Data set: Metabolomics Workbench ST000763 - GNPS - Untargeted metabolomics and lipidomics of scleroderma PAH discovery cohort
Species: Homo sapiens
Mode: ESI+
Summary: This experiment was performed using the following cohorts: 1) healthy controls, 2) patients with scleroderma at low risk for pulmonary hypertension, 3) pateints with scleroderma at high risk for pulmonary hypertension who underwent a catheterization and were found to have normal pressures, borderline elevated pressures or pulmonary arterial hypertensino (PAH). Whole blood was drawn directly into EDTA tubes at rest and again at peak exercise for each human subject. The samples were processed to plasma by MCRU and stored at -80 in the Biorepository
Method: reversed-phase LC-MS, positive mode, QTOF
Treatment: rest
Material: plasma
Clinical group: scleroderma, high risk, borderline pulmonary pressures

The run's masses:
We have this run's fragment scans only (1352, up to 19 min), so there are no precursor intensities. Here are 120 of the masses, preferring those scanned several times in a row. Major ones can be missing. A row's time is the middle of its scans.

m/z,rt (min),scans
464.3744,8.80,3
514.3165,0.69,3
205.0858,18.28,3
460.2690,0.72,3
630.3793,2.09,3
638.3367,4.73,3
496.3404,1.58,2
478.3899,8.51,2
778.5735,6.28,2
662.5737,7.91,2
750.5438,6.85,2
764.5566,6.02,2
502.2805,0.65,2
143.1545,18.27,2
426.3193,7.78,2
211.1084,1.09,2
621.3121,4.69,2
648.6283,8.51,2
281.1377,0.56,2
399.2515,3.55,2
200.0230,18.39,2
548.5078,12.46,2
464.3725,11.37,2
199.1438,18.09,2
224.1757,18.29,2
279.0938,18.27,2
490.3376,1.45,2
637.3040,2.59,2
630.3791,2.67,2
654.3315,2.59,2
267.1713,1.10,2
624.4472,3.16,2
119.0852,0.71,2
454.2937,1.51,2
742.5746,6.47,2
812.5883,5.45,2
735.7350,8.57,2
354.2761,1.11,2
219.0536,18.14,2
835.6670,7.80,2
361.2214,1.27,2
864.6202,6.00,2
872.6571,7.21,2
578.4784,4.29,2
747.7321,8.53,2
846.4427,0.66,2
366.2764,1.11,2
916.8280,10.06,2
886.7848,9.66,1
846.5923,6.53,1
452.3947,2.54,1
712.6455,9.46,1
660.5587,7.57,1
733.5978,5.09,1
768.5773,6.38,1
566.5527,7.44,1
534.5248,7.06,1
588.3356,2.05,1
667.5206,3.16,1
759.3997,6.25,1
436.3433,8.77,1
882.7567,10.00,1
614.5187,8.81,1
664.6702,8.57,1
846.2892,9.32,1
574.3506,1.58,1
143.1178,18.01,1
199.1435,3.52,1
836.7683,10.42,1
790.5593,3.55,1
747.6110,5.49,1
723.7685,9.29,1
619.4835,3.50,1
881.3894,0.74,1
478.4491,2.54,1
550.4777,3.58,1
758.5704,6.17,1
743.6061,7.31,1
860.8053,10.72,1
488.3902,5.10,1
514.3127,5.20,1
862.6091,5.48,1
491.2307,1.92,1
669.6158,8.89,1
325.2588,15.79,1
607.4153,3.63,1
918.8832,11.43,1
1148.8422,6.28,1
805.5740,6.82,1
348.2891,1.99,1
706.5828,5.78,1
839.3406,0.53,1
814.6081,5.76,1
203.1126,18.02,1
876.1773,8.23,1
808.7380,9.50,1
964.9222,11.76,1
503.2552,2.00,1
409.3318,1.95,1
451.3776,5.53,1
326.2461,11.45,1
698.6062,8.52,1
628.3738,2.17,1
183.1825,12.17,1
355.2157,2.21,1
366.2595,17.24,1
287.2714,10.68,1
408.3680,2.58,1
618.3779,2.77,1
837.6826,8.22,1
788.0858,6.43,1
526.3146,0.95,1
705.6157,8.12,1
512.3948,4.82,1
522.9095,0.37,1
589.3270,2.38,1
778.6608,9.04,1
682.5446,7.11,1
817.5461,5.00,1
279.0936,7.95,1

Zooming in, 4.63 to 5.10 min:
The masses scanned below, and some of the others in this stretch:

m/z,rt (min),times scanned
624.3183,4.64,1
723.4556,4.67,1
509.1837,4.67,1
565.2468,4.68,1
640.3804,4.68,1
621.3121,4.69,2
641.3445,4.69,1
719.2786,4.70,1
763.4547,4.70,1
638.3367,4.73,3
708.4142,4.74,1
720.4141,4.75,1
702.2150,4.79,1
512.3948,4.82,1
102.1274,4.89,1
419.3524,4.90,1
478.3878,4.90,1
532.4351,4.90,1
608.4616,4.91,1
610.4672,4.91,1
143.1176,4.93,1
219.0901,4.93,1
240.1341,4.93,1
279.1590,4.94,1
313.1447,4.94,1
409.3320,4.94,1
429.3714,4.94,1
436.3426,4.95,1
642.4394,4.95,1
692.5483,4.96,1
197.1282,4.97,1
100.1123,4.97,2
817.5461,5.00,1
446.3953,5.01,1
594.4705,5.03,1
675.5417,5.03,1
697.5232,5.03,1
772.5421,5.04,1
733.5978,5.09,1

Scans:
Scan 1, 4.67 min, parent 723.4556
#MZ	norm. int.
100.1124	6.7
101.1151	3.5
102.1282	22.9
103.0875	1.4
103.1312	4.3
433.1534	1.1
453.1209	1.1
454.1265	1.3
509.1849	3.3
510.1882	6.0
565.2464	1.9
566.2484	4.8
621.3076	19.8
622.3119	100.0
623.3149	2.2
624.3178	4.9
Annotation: By mass alone: 102.1282 C6H16N+, 100.1124 C6H14N+.

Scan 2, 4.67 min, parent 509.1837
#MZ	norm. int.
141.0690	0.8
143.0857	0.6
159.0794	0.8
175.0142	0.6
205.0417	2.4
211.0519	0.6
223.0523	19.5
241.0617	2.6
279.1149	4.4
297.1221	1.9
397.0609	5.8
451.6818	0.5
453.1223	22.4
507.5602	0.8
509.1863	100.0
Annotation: Reads as metal adduct ion. (p = 0.66)

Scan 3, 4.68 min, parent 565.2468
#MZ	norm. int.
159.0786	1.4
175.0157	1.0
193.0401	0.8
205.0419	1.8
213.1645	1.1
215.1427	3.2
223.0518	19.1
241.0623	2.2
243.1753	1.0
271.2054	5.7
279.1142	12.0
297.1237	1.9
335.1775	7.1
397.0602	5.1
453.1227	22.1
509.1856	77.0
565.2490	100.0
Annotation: Ion formula probably C29H43O7P2+. (p = 0.58).
Peak assignments: 565.2490 C29H43O7P2+ (precursor); 509.1856 C25H35O7P2+ (loss of C4H8); 453.1227 C21H27O7P2+; 397.0602 C17H19O7P2+; 271.2054 C19H27O+; 223.0518 C11H12O3P+; 215.1427 C15H19O+

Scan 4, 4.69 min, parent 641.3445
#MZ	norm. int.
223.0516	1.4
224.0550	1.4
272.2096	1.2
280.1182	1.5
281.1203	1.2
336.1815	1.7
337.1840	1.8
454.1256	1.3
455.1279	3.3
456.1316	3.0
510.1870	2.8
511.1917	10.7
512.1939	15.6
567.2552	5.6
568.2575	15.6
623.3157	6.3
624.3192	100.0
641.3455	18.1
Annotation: Candidate ion formulas, none certain: C41H45N4O3+, score 0.08. Neutral losses: NH3 to 624.3192.

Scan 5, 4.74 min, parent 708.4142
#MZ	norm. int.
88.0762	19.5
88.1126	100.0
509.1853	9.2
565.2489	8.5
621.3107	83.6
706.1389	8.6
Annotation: By mass alone: 88.1126 C5H14N+, 88.0762 C4H10NO+.

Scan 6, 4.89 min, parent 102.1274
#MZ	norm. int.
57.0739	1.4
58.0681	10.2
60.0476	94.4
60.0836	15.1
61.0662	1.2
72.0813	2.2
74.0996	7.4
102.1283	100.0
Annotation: Ion formula probably C6H16N+.

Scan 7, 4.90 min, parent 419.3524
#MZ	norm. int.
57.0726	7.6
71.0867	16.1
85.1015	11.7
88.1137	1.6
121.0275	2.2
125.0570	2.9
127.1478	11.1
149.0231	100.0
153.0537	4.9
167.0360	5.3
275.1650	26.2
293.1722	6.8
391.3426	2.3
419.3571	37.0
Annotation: Ion formula probably C27H47O3+. The call may need more than this one scan.

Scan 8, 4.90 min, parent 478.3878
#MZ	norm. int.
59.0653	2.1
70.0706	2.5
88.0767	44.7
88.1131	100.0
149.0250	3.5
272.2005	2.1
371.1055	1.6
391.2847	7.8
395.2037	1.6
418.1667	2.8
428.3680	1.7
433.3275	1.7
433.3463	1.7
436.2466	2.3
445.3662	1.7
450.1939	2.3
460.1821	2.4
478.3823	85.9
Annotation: Candidate ion formulas, none certain: C29H52NO4+, score 0.45. By mass alone: 88.1131 C5H14N+, 88.0767 C4H10NO+.

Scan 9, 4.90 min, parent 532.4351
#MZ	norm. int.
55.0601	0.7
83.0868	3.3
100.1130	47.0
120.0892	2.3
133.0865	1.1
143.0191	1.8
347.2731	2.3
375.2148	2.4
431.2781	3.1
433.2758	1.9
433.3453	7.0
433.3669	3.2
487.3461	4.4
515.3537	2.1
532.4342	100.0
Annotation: Candidate ion formulas, none certain: C33H58NO4+, score 0.46. By mass alone: 100.1130 C6H14N+.

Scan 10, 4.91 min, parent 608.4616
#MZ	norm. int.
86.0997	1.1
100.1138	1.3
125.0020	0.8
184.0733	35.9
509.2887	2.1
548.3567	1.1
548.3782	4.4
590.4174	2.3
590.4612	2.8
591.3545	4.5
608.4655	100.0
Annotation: A weak lead: LPC 24:0, C32H66NO7P, [M+H]+. (p = 0.53).
Peak assignments: 608.4655 C32H67NO7P+ (precursor); 184.0733 C5H15NO4P+

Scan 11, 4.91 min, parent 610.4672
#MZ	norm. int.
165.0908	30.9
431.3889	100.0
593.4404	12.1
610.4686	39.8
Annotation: Tentatively Cc1c(C)c2c(c(C)c1OC1OC(CO)C(O)C(O)C1O)CCC(C)(CCCC(C)CCCC(C)CCCC(C)C)O2 or a related isomer (C35H60O7, [M+NH4]+). (p = 0.68). Class: Prenol lipids.
Peak assignments: 610.4686 C35H64NO7+ (precursor); 593.4404 C35H61O7+ (loss of NH3); 431.3889 C29H51O2+; 165.0908 C10H13O2+

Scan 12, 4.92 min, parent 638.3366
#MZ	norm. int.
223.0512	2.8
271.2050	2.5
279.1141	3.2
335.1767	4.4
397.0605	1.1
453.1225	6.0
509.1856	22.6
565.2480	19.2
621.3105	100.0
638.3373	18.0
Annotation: Ion formula probably C33H54NO7P2+. (p = 0.59).
Chance of each structure for C33H50O7P2 [M+NH4]+: CC(C)(C)c1ccc(OP2OCC3(CO2)COP(=O)(Oc2ccc(C(C)(C)C)cc2C(C)(C)C)OC3)c(C(C)(C)C)c1, p=39%; not listed, p=61%
Peak assignments: 638.3373 C33H54NO7P2+ (precursor); 621.3105 C33H51O7P2+ (loss of NH3); 565.2480 C29H43O7P2+ (loss of C4H11N); 509.1856 C25H35O7P2+; 453.1225 C21H27O7P2+

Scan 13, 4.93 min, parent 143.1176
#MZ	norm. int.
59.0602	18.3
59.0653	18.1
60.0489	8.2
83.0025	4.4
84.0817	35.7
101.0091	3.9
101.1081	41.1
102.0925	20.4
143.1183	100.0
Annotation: Ion formula C7H15N2O+; adduct and structure open. (p = 0.97).
Peak assignments: 143.1183 C7H15N2O+ (precursor); 102.0925 C5H12NO+ (loss of C2H3N); 101.1081 C5H13N2+ (loss of C2H2O); 84.0817 C5H10N+ (loss of C2H5NO); 59.0602 C2H7N2+ (loss of C5H8O)

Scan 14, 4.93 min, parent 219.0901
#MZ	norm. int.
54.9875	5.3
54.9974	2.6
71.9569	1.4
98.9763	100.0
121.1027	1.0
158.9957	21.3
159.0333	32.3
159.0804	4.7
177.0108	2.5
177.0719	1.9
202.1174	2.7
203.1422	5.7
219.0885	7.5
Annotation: Reads as metal adduct ion. (p = 0.71)

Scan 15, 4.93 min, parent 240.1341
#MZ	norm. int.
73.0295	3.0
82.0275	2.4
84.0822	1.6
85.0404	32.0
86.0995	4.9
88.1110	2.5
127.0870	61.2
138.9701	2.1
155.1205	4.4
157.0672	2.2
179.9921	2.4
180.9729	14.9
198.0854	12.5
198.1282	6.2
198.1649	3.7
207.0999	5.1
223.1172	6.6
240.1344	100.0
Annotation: Candidate ion formulas, none certain: C11H18N3O3+, score 0.13. By mass alone: 85.0404 C3H5N2O+.

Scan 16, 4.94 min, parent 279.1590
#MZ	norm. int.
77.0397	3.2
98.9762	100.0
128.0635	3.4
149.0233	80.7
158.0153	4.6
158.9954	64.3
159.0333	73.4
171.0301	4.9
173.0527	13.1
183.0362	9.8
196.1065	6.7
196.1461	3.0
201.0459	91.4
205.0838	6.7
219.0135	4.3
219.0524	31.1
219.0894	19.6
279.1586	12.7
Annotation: Reads as calcium adduct ion (CaC10H27N2O4+). (p = 0.73)

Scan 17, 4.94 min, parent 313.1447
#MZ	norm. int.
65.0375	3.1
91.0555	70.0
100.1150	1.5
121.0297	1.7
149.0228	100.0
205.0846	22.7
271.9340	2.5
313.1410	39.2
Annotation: Likely Benzyl butyl phthalate, CCCCOC(=O)c1ccccc1C(=O)OCc1ccccc1 or a close isomer (C19H20O4, [M+H]+). (p = 0.76). Class: Benzene and substituted derivatives. This scan alone may not settle the call.
Peak assignments: 313.1410 C19H21O4+ (precursor); 149.0228 C8H5O3+

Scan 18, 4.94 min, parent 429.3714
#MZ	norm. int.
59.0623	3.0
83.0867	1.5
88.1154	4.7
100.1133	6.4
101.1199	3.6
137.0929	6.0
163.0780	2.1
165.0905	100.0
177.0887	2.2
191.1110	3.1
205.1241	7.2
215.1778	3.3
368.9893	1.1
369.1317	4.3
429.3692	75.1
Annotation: Candidate ion formulas, none certain: C29H49O2+, score 0.37. By mass alone: 100.1133 C6H14N+.

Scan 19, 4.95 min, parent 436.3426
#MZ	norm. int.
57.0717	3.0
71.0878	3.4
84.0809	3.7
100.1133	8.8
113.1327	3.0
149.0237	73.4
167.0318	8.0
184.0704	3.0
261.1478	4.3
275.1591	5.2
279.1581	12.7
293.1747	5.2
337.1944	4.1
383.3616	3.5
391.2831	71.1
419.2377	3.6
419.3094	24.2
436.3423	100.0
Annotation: Ion formula probably C26H46NO4+. This scan alone may not settle the call. (p = 0.70).
Chance of each structure for C26H42O4 [M+NH4]+: Dinonyl phthalate, CCCCCCCCCOC(=O)c1ccccc1C(=O)OCCCCCCCCC, p=14%; Octyl decyl phthalate, CCCCCCCCCCOC(=O)c1ccccc1C(=O)OCCCCCCCC, p=9%; 1-O-heptyl 2-O-undecyl benzene-1,2-dicarboxylate, CCCCCCCCCCCOC(=O)c1ccccc1C(=O)OCCCCCCC, p=5%; 2-octadecoxycarbonylbenzoic acid, CCCCCCCCCCCCCCCCCCOC(=O)c1ccccc1C(=O)O, p=3%; not listed, p=69%
Peak assignments: 436.3423 C26H46NO4+ (precursor); 391.2831 C24H39O4+ (loss of C2H7N); 293.1747 C17H25O4+; 279.1581 C16H23O4+; 149.0237 C8H5O3+; 113.1327 C8H17+

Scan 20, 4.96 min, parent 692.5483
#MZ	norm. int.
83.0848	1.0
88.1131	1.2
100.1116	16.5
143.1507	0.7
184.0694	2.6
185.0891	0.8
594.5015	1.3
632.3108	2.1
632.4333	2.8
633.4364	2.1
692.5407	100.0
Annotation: By mass alone: 100.1116 C6H14N+, 88.1131 C5H14N+, 83.0848 C6H11+.

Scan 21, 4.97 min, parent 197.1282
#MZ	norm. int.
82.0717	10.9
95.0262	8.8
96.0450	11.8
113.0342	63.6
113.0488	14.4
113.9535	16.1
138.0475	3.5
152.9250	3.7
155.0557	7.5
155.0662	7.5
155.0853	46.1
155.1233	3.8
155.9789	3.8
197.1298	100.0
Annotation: Ion formula probably C10H17N2O2+. This scan alone may not settle the call.

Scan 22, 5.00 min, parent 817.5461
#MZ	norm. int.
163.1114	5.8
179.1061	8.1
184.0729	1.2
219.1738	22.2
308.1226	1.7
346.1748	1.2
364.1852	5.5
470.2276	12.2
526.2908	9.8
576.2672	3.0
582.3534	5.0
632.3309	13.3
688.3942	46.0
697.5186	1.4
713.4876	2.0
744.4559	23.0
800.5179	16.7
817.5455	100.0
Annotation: Ion formula probably C48H73N4O7+. This scan alone may not settle the call. (p = 0.66).
Peak assignments: 817.5455 C48H73N4O7+ (precursor); 800.5179 C48H70N3O7+ (loss of NH3); 744.4559 C44H62N3O7+ (loss of C4H11N); 688.3942 C40H54N3O7+; 632.3309 C36H46N3O7+; 582.3534 C33H48N3O6+; 576.2672 C32H38N3O7+; 526.2908 C29H40N3O6+; 470.2276 C25H32N3O6+; 364.1852 C18H26N3O5+; 219.1738 C15H23O+; 179.1061 C11H15O2+; 163.1114 C11H15O+

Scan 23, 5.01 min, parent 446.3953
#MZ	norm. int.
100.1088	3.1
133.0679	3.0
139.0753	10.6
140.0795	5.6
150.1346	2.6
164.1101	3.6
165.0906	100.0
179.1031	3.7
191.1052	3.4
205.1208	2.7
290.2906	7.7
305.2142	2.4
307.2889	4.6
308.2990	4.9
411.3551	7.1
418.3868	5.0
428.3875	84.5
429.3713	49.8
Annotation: Candidate ion formulas, none certain: C24H52N3O4+, score 0.38.

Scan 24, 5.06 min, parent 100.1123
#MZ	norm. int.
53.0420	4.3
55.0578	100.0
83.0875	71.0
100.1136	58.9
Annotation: Ion formula C6H14N+; adduct and structure open.

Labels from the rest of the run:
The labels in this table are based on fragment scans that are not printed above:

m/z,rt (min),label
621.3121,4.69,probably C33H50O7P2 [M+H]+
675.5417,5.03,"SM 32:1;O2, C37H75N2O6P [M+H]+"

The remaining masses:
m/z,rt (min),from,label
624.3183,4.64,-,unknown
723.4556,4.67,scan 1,unknown
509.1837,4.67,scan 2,probably a metal adduct ion
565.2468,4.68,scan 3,tentatively C29H43O7P2+
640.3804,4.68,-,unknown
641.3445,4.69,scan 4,unknown
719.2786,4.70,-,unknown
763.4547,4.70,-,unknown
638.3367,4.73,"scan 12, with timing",probably [M+NH4]+ of the molecule that gives 621.3121 (C33H50O7P2)
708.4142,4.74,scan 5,unknown
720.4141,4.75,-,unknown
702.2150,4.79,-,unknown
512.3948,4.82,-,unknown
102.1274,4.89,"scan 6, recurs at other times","tentatively C6H16N+ (perhaps background, or a peak's tail)"
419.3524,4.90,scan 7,tentatively C27H47O3+
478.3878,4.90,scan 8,unknown
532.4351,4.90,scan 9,unknown
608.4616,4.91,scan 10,"tentatively LPC 24:0, C32H66NO7P [M+H]+"
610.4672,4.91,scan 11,"tentatively Cc1c(C)c2c(c(C)c1OC1OC(CO)C(O)C(O)C1O)CCC(C)(CCCC(C)CCCC(C)CCCC(C)C)O2 or an isomer, C35H60O7 [M+NH4]+"
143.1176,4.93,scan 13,C7H15N2O+
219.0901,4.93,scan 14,probably a metal adduct ion
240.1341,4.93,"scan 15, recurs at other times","unknown (perhaps background, or a peak's tail)"
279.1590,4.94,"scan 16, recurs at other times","probably a calcium adduct ion (perhaps background, or a peak's tail)"
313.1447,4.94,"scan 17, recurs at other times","likely Benzyl butyl phthalate or an isomer, C19H20O4 [M+H]+, usually a lab contaminant (perhaps background, or a peak's tail)"
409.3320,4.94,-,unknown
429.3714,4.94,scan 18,unknown
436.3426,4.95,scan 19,tentatively C26H46NO4+
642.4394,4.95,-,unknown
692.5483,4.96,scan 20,unknown
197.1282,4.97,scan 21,tentatively C10H17N2O2+
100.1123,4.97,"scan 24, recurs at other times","probably C6H14N+ (perhaps background, or a peak's tail)"
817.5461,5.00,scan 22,tentatively C48H73N4O7+
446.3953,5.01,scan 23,unknown
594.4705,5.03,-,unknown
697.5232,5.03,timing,probably [M+Na]+ of the molecule that gives 675.5417 (SM 32:1;O2)
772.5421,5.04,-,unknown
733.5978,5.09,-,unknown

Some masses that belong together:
- At 4.69 min, 2 masses probably come from one molecule, C33H50O7P2: 621.3121 [M+H]+ and 638.3367 [M+NH4]+.
- At 5.03 min, 2 masses probably come from one molecule, SM 32:1;O2 (C37H75N2O6P): 675.5417 [M+H]+ and 697.5232 [M+Na]+.